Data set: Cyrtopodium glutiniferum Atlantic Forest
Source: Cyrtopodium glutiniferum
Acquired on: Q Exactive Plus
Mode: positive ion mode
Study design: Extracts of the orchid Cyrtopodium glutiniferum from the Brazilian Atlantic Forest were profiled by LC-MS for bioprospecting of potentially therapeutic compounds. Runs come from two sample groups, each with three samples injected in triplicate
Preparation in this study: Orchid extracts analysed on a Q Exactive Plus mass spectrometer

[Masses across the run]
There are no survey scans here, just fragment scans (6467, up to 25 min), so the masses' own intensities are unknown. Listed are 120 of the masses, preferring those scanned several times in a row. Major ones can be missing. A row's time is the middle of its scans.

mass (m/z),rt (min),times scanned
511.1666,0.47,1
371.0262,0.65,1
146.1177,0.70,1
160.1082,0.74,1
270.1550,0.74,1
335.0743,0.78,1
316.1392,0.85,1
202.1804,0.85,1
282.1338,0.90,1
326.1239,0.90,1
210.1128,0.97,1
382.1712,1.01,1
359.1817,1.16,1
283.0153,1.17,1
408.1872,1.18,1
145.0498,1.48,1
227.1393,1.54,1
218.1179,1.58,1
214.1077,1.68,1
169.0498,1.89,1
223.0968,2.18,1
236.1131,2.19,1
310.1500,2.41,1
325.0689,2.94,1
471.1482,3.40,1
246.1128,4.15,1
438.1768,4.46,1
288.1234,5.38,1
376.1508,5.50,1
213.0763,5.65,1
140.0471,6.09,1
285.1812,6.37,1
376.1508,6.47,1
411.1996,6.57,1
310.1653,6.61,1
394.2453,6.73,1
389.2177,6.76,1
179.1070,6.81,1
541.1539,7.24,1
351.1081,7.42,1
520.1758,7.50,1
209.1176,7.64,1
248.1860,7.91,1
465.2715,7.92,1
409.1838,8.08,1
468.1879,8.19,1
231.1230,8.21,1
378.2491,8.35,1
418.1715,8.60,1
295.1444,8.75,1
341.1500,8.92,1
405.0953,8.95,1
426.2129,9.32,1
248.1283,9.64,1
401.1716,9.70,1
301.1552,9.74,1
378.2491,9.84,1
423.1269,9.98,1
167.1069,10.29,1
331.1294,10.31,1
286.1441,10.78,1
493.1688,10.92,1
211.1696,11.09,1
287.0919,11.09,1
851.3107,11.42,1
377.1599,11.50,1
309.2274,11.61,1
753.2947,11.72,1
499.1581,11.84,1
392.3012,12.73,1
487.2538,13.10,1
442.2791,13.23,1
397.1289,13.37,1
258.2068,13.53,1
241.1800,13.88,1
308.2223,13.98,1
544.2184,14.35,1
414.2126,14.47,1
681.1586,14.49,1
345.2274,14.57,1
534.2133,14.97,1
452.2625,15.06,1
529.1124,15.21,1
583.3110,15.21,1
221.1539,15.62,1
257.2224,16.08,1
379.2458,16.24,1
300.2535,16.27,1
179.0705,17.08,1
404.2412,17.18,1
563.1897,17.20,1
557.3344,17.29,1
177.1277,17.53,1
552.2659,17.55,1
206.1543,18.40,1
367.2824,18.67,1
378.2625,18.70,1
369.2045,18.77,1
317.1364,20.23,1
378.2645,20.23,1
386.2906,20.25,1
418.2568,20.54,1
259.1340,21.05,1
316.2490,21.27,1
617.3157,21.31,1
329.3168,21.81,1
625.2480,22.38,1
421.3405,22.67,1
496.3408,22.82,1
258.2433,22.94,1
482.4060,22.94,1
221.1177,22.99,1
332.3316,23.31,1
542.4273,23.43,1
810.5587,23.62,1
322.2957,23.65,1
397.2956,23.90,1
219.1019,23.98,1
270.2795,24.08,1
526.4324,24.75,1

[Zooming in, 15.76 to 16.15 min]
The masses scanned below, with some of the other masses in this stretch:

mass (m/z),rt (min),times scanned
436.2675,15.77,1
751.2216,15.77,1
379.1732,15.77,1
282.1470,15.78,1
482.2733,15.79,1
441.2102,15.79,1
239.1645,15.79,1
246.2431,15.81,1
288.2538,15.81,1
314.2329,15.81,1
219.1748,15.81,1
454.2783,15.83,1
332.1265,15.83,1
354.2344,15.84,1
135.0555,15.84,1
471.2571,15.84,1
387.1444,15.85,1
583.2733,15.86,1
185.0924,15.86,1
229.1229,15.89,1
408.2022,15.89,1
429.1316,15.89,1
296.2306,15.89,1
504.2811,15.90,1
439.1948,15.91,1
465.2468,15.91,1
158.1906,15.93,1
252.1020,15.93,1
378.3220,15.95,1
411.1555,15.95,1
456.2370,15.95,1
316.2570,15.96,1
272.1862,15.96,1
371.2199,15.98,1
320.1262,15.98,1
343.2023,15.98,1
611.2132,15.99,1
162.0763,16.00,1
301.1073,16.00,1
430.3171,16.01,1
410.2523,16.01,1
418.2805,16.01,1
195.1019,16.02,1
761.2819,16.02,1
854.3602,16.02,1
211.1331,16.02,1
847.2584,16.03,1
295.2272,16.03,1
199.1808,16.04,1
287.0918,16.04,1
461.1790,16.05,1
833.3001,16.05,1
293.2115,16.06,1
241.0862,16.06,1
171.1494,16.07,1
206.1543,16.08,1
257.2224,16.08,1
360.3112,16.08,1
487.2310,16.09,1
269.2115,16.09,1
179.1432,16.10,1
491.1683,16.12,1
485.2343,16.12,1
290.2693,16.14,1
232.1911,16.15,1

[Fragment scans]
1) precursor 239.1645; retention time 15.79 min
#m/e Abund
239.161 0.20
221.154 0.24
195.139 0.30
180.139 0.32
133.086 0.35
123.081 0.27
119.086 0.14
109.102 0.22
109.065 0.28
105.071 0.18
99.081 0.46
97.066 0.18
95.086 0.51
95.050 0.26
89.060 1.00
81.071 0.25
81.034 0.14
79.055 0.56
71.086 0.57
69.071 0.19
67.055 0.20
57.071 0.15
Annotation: Ion formula C14H23O3+; adduct and structure open.
Assigned peaks:
m/z 57.071 C4H9+
m/z 67.055 C5H7+
m/z 69.071 C5H9+
m/z 71.086 C5H11+
m/z 79.055 C6H7+
m/z 81.034 C5H5O+
m/z 81.071 C6H9+
m/z 95.050 C6H7O+
m/z 95.086 C7H11+
m/z 97.066 C6H9O+
m/z 99.081 C6H11O+
m/z 105.071 C8H9+
m/z 109.065 C7H9O+
m/z 109.102 C8H13+
m/z 119.086 C9H11+
m/z 123.081 C8H11O+
m/z 195.139 C12H19O2+
m/z 221.154 C14H21O2+

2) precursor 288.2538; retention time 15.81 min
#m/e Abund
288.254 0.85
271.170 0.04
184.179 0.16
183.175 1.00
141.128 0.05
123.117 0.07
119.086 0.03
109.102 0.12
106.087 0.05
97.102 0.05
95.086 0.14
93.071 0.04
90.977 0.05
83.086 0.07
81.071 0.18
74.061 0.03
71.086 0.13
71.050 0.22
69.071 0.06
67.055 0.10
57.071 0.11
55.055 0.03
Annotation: Ion formula C16H34NO3+; adduct and structure open.
Assigned peaks:
m/z 57.071 C4H9+
m/z 67.055 C5H7+
m/z 69.071 C5H9+
m/z 71.050 C4H7O+
m/z 71.086 C5H11+
m/z 81.071 C6H9+
m/z 83.086 C6H11+
m/z 95.086 C7H11+
m/z 97.102 C7H13+
m/z 106.087 C4H12NO2+
m/z 109.102 C8H13+
m/z 123.117 C9H15+
m/z 141.128 C9H17O+
m/z 183.175 C12H23O+
m/z 288.254 C16H34NO3+ (precursor)

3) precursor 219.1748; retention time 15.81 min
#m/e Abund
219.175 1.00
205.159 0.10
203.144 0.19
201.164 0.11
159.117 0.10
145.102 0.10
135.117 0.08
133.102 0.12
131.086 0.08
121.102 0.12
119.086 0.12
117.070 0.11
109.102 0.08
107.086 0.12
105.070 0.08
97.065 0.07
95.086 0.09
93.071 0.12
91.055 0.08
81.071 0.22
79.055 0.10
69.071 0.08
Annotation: Ion formula C15H23O+; adduct and structure open.
Assigned peaks:
m/z 69.071 C5H9+
m/z 79.055 C6H7+
m/z 81.071 C6H9+
m/z 91.055 C7H7+
m/z 93.071 C7H9+
m/z 95.086 C7H11+
m/z 97.065 C6H9O+
m/z 105.070 C8H9+
m/z 107.086 C8H11+
m/z 109.102 C8H13+
m/z 117.070 C9H9+
m/z 119.086 C9H11+
m/z 121.102 C9H13+
m/z 131.086 C10H11+
m/z 133.102 C10H13+
m/z 135.117 C10H15+
m/z 145.102 C11H13+
m/z 159.117 C12H15+
m/z 201.164 C15H21+
m/z 203.144 C14H19O+
m/z 205.159 C14H21O+
m/z 219.175 C15H23O+ (precursor)

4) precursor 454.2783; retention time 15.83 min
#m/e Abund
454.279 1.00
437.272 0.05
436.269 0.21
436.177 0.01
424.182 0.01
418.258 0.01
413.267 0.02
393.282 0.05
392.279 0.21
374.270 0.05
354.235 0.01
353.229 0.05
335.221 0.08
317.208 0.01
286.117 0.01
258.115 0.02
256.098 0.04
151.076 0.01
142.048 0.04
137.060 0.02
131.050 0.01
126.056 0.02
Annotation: C22H41NNaO7+; most likely C22H41NO7 as [M+Na]+. No structure assigned.
Assigned peaks:
m/z 126.056 C6H8NO2+
m/z 131.050 C9H7O+
m/z 137.060 C8H9O2+
m/z 142.048 C4H9NNaO3+
m/z 151.076 C9H11O2+
m/z 335.221 C18H32NaO4+
m/z 392.279 C21H39NNaO4+
m/z 436.269 C22H39NNaO6+
m/z 454.279 C22H41NNaO7+ (precursor)

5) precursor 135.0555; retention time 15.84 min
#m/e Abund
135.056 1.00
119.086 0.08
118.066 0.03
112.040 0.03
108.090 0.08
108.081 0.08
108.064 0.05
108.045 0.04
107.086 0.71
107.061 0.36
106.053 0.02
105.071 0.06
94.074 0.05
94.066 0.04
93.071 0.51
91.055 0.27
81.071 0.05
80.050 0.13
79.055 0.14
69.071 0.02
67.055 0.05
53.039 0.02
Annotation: C7H7N2O+; most likely C7H6N2O as [M+H]+. No structure assigned.

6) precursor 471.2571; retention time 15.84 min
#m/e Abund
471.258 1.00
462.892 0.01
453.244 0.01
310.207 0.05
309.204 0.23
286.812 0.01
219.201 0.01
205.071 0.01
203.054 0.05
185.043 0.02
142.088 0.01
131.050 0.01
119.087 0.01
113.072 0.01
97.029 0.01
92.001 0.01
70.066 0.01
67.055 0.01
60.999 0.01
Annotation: C22H40NaO9+; most likely C22H40O9 as [M+Na]+. No structure assigned.
Assigned peaks:
m/z 185.043 C6H10NaO5+
m/z 203.054 C6H12NaO6+
m/z 309.204 C16H30NaO4+
m/z 471.258 C22H40NaO9+ (precursor)

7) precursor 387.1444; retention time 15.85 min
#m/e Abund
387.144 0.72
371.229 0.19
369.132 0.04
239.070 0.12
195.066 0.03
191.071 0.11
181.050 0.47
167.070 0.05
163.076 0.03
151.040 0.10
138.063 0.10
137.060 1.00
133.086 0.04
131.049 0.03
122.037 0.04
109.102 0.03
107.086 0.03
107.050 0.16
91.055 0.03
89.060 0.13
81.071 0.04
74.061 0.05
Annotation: Ion formula C21H23O7+; adduct and structure open.
Assigned peaks:
m/z 81.071 C6H9+
m/z 89.060 C4H9O2+
m/z 107.050 C7H7O+
m/z 137.060 C8H9O2+
m/z 151.040 C8H7O3+
m/z 167.070 C9H11O3+
m/z 181.050 C9H9O4+
m/z 191.071 C11H11O3+
m/z 387.144 C21H23O7+ (precursor)

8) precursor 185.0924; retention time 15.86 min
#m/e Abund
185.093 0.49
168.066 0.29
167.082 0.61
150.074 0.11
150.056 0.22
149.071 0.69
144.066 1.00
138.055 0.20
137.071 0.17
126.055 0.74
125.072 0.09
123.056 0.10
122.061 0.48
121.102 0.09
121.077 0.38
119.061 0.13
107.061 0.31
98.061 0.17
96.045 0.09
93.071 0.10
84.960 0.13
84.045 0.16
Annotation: Ion formula C8H13N2O3+; adduct and structure open.
Assigned peaks:
m/z 84.045 C4H6NO+
m/z 93.071 C7H9+
m/z 96.045 C5H6NO+
m/z 98.061 C5H8NO+
m/z 107.061 C6H7N2+
m/z 119.061 C7H7N2+
m/z 121.077 C7H9N2+
m/z 122.061 C7H8NO+
m/z 123.056 C6H7N2O+
m/z 125.072 C6H9N2O+
m/z 126.055 C6H8NO2+
m/z 137.071 C7H9N2O+
m/z 138.055 C7H8NO2+
m/z 144.066 C6H10NO3+
m/z 149.071 C8H9N2O+
m/z 150.056 C8H8NO2+
m/z 167.082 C8H11N2O2+
m/z 168.066 C8H10NO3+
m/z 185.093 C8H13N2O3+ (precursor)

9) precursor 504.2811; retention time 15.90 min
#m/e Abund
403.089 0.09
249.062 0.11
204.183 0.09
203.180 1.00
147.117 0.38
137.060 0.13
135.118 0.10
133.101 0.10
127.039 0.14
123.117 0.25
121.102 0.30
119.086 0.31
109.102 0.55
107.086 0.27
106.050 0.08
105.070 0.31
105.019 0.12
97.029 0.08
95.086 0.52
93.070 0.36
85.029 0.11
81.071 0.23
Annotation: C24H42NO10+; most likely C24H38O10 as [M+NH4]+. No structure assigned.
Assigned peaks:
m/z 81.071 C6H9+
m/z 85.029 C4H5O2+
m/z 93.070 C7H9+
m/z 95.086 C7H11+
m/z 97.029 C5H5O2+
m/z 105.019 C3H5O4+
m/z 105.070 C8H9+
m/z 107.086 C8H11+
m/z 109.102 C8H13+
m/z 119.086 C9H11+
m/z 121.102 C9H13+
m/z 123.117 C9H15+
m/z 127.039 C6H7O3+
m/z 133.101 C10H13+
m/z 135.118 C10H15+
m/z 137.060 C8H9O2+
m/z 147.117 C11H15+
m/z 203.180 C15H23+
m/z 249.062 C9H13O8+

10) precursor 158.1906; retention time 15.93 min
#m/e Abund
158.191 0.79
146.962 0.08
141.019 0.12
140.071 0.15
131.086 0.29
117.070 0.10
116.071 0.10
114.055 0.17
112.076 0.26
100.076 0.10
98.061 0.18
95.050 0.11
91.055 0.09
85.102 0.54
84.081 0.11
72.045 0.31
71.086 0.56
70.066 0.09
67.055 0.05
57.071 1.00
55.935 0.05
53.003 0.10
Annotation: Ion formula C10H24N+; adduct and structure open. Likely class: Organonitrogen compounds.
Assigned peaks:
m/z 57.071 C4H9+
m/z 71.086 C5H11+
m/z 85.102 C6H13+
m/z 158.191 C10H24N+ (precursor)

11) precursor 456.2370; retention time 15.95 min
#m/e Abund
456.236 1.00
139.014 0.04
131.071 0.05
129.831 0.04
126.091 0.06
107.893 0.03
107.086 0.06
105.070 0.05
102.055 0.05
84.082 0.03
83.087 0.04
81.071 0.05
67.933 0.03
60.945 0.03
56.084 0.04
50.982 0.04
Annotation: Ion formula probably C21H39KNO7+. This ion alone may not settle the call.
Assigned peaks:
m/z 81.071 C6H9+
m/z 83.087 C6H11+
m/z 84.082 C5H10N+
m/z 102.055 C4H8NO2+
m/z 105.070 C8H9+
m/z 107.086 C8H11+
m/z 126.091 C7H12NO+
m/z 131.071 C6H11O3+
m/z 456.236 C21H39KNO7+ (precursor)

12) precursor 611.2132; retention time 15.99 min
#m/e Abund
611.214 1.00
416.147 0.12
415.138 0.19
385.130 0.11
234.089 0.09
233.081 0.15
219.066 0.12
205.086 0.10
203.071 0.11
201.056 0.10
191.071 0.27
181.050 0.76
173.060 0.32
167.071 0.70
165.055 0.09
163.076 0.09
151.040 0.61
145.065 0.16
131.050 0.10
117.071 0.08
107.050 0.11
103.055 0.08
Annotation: Ion formula C32H35O12+; adduct and structure open. Likely class: Furanoid lignans.
Assigned peaks:
m/z 103.055 C8H7+
m/z 107.050 C7H7O+
m/z 117.071 C9H9+
m/z 131.050 C9H7O+
m/z 145.065 C10H9O+
m/z 151.040 C8H7O3+
m/z 163.076 C10H11O2+
m/z 165.055 C9H9O3+
m/z 167.071 C9H11O3+
m/z 173.060 C11H9O2+
m/z 181.050 C9H9O4+
m/z 191.071 C11H11O3+
m/z 201.056 C12H9O3+
m/z 203.071 C12H11O3+
m/z 219.066 C12H11O4+
m/z 233.081 C13H13O4+
m/z 385.130 C21H21O7+
m/z 611.214 C32H35O12+ (precursor)

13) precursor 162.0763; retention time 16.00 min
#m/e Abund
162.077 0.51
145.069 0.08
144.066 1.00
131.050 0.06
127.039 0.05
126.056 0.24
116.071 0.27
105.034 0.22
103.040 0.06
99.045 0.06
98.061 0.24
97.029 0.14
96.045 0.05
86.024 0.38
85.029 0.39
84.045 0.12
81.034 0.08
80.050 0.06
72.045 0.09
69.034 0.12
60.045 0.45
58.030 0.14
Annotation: Ion formula C6H12NO4+; adduct and structure open.
Ranked candidates:
2-amino-3,4,5,6-tetrahydroxyhexanal, NC(C=O)C(O)C(O)C(O)CO as [M+H-H2O]+: 0.11
Glucosamine, NC1C(O)OC(CO)C(O)C1O as [M+H-H2O]+: 0.05
3-amino-2,3-dideoxy-scyllo-inosose, NC1CC(=O)C(O)C(O)C1O as [M+H]+: 0.03
not listed: 0.81
Assigned peaks:
m/z 58.030 C2H4NO+
m/z 60.045 C2H6NO+
m/z 69.034 C4H5O+
m/z 72.045 C3H6NO+
m/z 80.050 C5H6N+
m/z 81.034 C5H5O+
m/z 84.045 C4H6NO+
m/z 85.029 C4H5O2+
m/z 86.024 C3H4NO2+
m/z 96.045 C5H6NO+
m/z 97.029 C5H5O2+
m/z 98.061 C5H8NO+
m/z 99.045 C5H7O2+
m/z 103.040 C4H7O3+
m/z 116.071 C5H10NO2+
m/z 126.056 C6H8NO2+
m/z 127.039 C6H7O3+
m/z 144.066 C6H10NO3+
m/z 162.077 C6H12NO4+ (precursor)

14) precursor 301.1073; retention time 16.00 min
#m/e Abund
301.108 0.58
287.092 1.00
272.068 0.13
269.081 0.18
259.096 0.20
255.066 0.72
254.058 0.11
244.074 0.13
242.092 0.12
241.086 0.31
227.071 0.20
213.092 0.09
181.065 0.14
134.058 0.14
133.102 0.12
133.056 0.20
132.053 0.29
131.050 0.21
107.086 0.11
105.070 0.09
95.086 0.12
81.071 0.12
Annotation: Ion formula C17H17O5+; adduct and structure open.
Assigned peaks:
m/z 81.071 C6H9+
m/z 95.086 C7H11+
m/z 105.070 C8H9+
m/z 107.086 C8H11+
m/z 131.050 C9H7O+
m/z 133.102 C10H13+
m/z 181.065 C13H9O+
m/z 213.092 C14H13O2+
m/z 227.071 C14H11O3+
m/z 244.074 C14H12O4+•
m/z 254.058 C15H10O4+•
m/z 255.066 C15H11O4+
m/z 287.092 C16H15O5+
m/z 301.108 C17H17O5+ (precursor)

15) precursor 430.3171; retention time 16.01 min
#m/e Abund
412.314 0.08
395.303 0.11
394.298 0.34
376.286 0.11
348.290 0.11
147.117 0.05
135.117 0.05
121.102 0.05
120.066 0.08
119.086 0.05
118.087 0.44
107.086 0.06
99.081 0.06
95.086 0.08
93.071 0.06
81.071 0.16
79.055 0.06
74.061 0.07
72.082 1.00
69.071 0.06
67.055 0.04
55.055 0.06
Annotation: C23H44NO6+; most likely C23H43NO6 as [M+H]+. No structure assigned. Likely class: Carboxylic acids and derivatives.
Assigned peaks:
m/z 55.055 C4H7+
m/z 67.055 C5H7+
m/z 69.071 C5H9+
m/z 72.082 C4H10N+
m/z 74.061 C3H8NO+
m/z 79.055 C6H7+
m/z 81.071 C6H9+
m/z 93.071 C7H9+
m/z 95.086 C7H11+
m/z 99.081 C6H11O+
m/z 107.086 C8H11+
m/z 118.087 C5H12NO2+
m/z 119.086 C9H11+
m/z 120.066 C4H10NO3+
m/z 121.102 C9H13+
m/z 135.117 C10H15+
m/z 147.117 C11H15+
m/z 376.286 C23H38NO3+
m/z 394.298 C23H40NO4+

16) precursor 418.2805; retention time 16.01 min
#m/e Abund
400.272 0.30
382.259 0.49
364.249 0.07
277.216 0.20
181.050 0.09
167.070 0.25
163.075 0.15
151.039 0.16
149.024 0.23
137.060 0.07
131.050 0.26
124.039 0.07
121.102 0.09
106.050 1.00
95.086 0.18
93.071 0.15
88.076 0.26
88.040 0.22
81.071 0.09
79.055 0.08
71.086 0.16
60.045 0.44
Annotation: C21H40NO7+; most likely C21H39NO7 as [M+H]+. No structure assigned. Likely class: Carboxylic acids and derivatives.
Assigned peaks:
m/z 60.045 C2H6NO+
m/z 71.086 C5H11+
m/z 79.055 C6H7+
m/z 81.071 C6H9+
m/z 88.040 C3H6NO2+
m/z 88.076 C4H10NO+
m/z 93.071 C7H9+
m/z 95.086 C7H11+
m/z 106.050 C3H8NO3+
m/z 121.102 C9H13+
m/z 124.039 C6H6NO2+
m/z 131.050 C9H7O+
m/z 137.060 C8H9O2+
m/z 149.024 C8H5O3+
m/z 151.039 C8H7O3+
m/z 167.070 C9H11O3+
m/z 181.050 C9H9O4+
m/z 364.249 C21H34NO4+
m/z 400.272 C21H38NO6+

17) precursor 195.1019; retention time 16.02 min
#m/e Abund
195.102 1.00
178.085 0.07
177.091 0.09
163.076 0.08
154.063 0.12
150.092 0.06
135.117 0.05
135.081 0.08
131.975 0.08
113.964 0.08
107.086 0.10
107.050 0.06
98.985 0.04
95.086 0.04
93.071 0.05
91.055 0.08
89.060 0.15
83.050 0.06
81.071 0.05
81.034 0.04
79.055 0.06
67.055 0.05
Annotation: Ion formula C11H15O3+; adduct and structure open.
Assigned peaks:
m/z 67.055 C5H7+
m/z 79.055 C6H7+
m/z 81.034 C5H5O+
m/z 81.071 C6H9+
m/z 83.050 C5H7O+
m/z 91.055 C7H7+
m/z 93.071 C7H9+
m/z 95.086 C7H11+
m/z 107.050 C7H7O+
m/z 107.086 C8H11+
m/z 135.081 C9H11O+
m/z 154.063 C8H10O3+•
m/z 163.076 C10H11O2+
m/z 177.091 C11H13O2+
m/z 195.102 C11H15O3+ (precursor)

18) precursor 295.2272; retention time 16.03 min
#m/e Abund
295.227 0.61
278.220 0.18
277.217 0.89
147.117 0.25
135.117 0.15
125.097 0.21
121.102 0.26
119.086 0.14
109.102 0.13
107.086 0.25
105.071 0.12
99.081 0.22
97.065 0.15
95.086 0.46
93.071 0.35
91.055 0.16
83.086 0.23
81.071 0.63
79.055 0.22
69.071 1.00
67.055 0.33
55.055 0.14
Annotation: Ion formula C18H31O3+; adduct and structure open.
Assigned peaks:
m/z 55.055 C4H7+
m/z 67.055 C5H7+
m/z 69.071 C5H9+
m/z 79.055 C6H7+
m/z 81.071 C6H9+
m/z 83.086 C6H11+
m/z 91.055 C7H7+
m/z 93.071 C7H9+
m/z 95.086 C7H11+
m/z 97.065 C6H9O+
m/z 99.081 C6H11O+
m/z 105.071 C8H9+
m/z 107.086 C8H11+
m/z 109.102 C8H13+
m/z 119.086 C9H11+
m/z 121.102 C9H13+
m/z 125.097 C8H13O+
m/z 135.117 C10H15+
m/z 147.117 C11H15+
m/z 277.217 C18H29O2+
m/z 295.227 C18H31O3+ (precursor)

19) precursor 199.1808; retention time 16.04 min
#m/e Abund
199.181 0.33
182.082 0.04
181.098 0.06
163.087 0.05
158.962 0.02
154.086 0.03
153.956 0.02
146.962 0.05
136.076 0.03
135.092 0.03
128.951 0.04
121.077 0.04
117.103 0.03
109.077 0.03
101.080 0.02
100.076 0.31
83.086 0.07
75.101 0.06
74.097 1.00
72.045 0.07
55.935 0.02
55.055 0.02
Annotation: C11H23N2O+; most likely C11H22N2O as [M+H]+. No structure assigned. Likely class: Organic carbonic acids and derivatives.
Ranked candidates for C11H22N2O [M+H]+:
3-cyclohexyl-1,1-diethylurea, CCN(CC)C(=O)NC1CCCCC1: 0.17
3-(cyclopentylmethyl)-1,1-diethylurea, CCN(CC)C(=O)NCC1CCCC1: 0.05
not listed: 0.78
Assigned peaks:
m/z 72.045 C3H6NO+
m/z 74.097 C4H12N+
m/z 83.086 C6H11+
m/z 100.076 C5H10NO+
m/z 199.181 C11H23N2O+ (precursor)

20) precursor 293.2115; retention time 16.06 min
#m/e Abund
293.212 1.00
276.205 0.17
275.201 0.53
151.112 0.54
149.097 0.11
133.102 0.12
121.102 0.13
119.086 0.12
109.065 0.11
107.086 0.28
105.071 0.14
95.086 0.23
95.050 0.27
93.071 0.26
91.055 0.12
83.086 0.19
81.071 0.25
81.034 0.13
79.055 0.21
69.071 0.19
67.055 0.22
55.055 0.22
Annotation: Ion formula C18H29O3+; adduct and structure open.
Assigned peaks:
m/z 55.055 C4H7+
m/z 67.055 C5H7+
m/z 69.071 C5H9+
m/z 79.055 C6H7+
m/z 81.034 C5H5O+
m/z 81.071 C6H9+
m/z 83.086 C6H11+
m/z 91.055 C7H7+
m/z 93.071 C7H9+
m/z 95.050 C6H7O+
m/z 95.086 C7H11+
m/z 105.071 C8H9+
m/z 107.086 C8H11+
m/z 109.065 C7H9O+
m/z 119.086 C9H11+
m/z 121.102 C9H13+
m/z 133.102 C10H13+
m/z 149.097 C10H13O+
m/z 151.112 C10H15O+
m/z 275.201 C18H27O2+
m/z 293.212 C18H29O3+ (precursor)

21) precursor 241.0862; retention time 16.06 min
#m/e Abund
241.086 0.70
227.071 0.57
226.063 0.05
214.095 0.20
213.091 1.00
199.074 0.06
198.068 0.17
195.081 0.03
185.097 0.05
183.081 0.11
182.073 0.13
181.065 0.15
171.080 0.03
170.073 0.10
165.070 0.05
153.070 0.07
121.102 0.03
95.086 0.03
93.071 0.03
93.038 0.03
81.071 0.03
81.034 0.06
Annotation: Ion formula C15H13O3+; adduct and structure open.
Assigned peaks:
m/z 81.034 C5H5O+
m/z 153.070 C12H9+
m/z 165.070 C13H9+
m/z 181.065 C13H9O+
m/z 182.073 C13H10O+•
m/z 183.081 C13H11O+
m/z 185.097 C13H13O+
m/z 198.068 C13H10O2+•
m/z 213.091 C14H13O2+
m/z 227.071 C14H11O3+
m/z 241.086 C15H13O3+ (precursor)

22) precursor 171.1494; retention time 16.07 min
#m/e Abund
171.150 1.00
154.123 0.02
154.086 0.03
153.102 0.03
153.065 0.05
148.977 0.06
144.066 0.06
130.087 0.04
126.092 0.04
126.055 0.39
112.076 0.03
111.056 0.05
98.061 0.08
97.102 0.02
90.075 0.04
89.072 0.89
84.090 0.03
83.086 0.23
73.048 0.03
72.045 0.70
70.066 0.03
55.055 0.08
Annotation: C9H19N2O+; most likely C9H18N2O as [M+H]+. No structure assigned.
Ranked candidates for C9H18N2O [M+H]+:
3-Cyclohexyl-1,1-dimethylurea, CN(C)C(=O)NC1CCCCC1: 0.20
not listed: 0.80
Assigned peaks:
m/z 55.055 C4H7+
m/z 72.045 C3H6NO+
m/z 83.086 C6H11+
m/z 89.072 C3H9N2O+
m/z 98.061 C5H8NO+
m/z 126.092 C7H12NO+
m/z 171.150 C9H19N2O+ (precursor)

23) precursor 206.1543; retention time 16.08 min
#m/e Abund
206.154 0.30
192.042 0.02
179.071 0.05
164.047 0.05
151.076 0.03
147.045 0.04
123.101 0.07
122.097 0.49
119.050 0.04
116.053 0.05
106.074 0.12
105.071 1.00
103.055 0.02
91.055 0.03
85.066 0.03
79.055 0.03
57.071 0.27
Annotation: C13H20NO+; most likely C13H19NO as [M+H]+. No structure assigned. Likely class: Fatty Acyls.
Ranked candidates for C13H19NO [M+H]+:
N-(2-phenylethyl)pentanamide, CCCCC(=O)NCCc1ccccc1: 0.19
3-methyl-n-(2-phenylethyl)butanamide, CC(C)CC(=O)NCCc1ccccc1: 0.19
2-Methylbutyric acid 2-phenylethylamide, CCC(C)C(=O)NCCc1ccccc1: 0.03
not listed: 0.59
Assigned peaks:
m/z 57.071 C4H9+
m/z 105.071 C8H9+
m/z 122.097 C8H12N+
m/z 206.154 C13H20NO+ (precursor)

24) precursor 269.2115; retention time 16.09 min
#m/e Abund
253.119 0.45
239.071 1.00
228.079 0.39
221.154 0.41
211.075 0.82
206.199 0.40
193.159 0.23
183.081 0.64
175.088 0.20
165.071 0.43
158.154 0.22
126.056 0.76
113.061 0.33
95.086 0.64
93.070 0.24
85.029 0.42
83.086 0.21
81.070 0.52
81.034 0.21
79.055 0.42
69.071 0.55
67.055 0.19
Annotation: Ion formula probably C16H29O3+. Some main peaks are unassigned, so the spectrum may be mixed.

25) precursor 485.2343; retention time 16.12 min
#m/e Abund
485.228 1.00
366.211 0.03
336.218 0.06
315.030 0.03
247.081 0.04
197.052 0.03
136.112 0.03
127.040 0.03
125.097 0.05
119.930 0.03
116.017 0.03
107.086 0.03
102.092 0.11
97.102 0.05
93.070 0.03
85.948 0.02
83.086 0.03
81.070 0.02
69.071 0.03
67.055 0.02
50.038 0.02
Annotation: By mass alone: 127.040 C6H7O3+, 125.097 C8H13O+, 107.086 C8H11+, 102.092 C5H12NO+, 97.102 C7H13+, 93.070 C7H9+, 83.086 C6H11+, 81.070 C6H9+, 69.071 C5H9+.

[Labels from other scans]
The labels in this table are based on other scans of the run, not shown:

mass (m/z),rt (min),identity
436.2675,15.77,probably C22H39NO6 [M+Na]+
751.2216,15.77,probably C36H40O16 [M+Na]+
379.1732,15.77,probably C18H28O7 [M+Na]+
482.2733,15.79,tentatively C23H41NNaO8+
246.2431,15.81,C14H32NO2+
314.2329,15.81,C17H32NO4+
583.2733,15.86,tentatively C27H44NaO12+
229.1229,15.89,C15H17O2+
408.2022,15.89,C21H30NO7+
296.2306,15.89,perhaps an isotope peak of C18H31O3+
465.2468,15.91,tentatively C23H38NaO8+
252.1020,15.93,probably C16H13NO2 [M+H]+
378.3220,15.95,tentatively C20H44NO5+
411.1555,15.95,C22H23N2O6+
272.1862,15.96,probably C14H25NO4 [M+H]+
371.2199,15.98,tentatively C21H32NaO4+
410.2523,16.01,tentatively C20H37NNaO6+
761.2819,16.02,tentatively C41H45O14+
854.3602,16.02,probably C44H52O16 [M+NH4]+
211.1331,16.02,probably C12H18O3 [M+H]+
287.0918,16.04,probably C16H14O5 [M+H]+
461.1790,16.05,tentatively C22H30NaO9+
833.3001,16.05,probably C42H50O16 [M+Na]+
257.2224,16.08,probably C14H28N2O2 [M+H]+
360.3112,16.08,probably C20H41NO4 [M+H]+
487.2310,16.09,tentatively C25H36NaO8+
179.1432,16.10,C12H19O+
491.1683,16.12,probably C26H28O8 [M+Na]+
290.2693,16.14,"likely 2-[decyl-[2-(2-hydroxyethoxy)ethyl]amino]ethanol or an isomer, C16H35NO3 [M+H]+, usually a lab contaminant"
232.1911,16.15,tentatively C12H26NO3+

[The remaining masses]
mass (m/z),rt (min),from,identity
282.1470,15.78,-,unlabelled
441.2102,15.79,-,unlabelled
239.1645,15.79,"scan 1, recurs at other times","C14H23O3+ (perhaps background, or a peak's tail)"
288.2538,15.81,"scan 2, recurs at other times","C16H34NO3+ (perhaps background, or a peak's tail)"
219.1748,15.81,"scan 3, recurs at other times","C15H23O+ (perhaps background, or a peak's tail)"
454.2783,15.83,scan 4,probably C22H41NO7 [M+Na]+
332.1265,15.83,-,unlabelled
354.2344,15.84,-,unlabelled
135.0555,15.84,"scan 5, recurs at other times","probably C7H6N2O [M+H]+ (perhaps background, or a peak's tail)"
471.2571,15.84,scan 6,probably C22H40O9 [M+Na]+
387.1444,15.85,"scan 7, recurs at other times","C21H23O7+ (perhaps background, or a peak's tail)"
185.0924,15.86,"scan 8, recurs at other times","C8H13N2O3+ (perhaps background, or a peak's tail)"
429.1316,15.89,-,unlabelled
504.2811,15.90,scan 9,probably C24H38O10 [M+NH4]+
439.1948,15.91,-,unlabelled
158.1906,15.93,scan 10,C10H24N+
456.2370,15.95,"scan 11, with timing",probably [M+K]+ of the molecule that gives 418.2805 (C21H39NO7)
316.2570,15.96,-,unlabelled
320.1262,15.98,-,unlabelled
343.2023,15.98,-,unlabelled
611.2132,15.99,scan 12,C32H35O12+
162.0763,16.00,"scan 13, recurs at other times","C6H12NO4+ (perhaps background, or a peak's tail)"
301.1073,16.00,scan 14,C17H17O5+
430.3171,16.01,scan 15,probably C23H43NO6 [M+H]+
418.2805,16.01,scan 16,probably C21H39NO7 [M+H]+
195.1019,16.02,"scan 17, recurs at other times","C11H15O3+ (perhaps background, or a peak's tail)"
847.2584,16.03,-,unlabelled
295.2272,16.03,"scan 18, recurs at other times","C18H31O3+ (perhaps background, or a peak's tail)"
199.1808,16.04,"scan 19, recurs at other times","probably C11H22N2O [M+H]+ (perhaps background, or a peak's tail)"
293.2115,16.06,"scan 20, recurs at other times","C18H29O3+ (perhaps background, or a peak's tail)"
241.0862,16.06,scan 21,C15H13O3+
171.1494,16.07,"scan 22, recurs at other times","probably C9H18N2O [M+H]+ (perhaps background, or a peak's tail)"
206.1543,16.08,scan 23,probably C13H19NO [M+H]+
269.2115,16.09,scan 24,tentatively C16H29O3+ (the spectrum may be mixed)
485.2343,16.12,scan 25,unlabelled

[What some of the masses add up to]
- At 16.01 min, 2 masses probably come from one molecule, C21H39NO7: 418.2805 [M+H]+ and 456.2370 [M+K]+.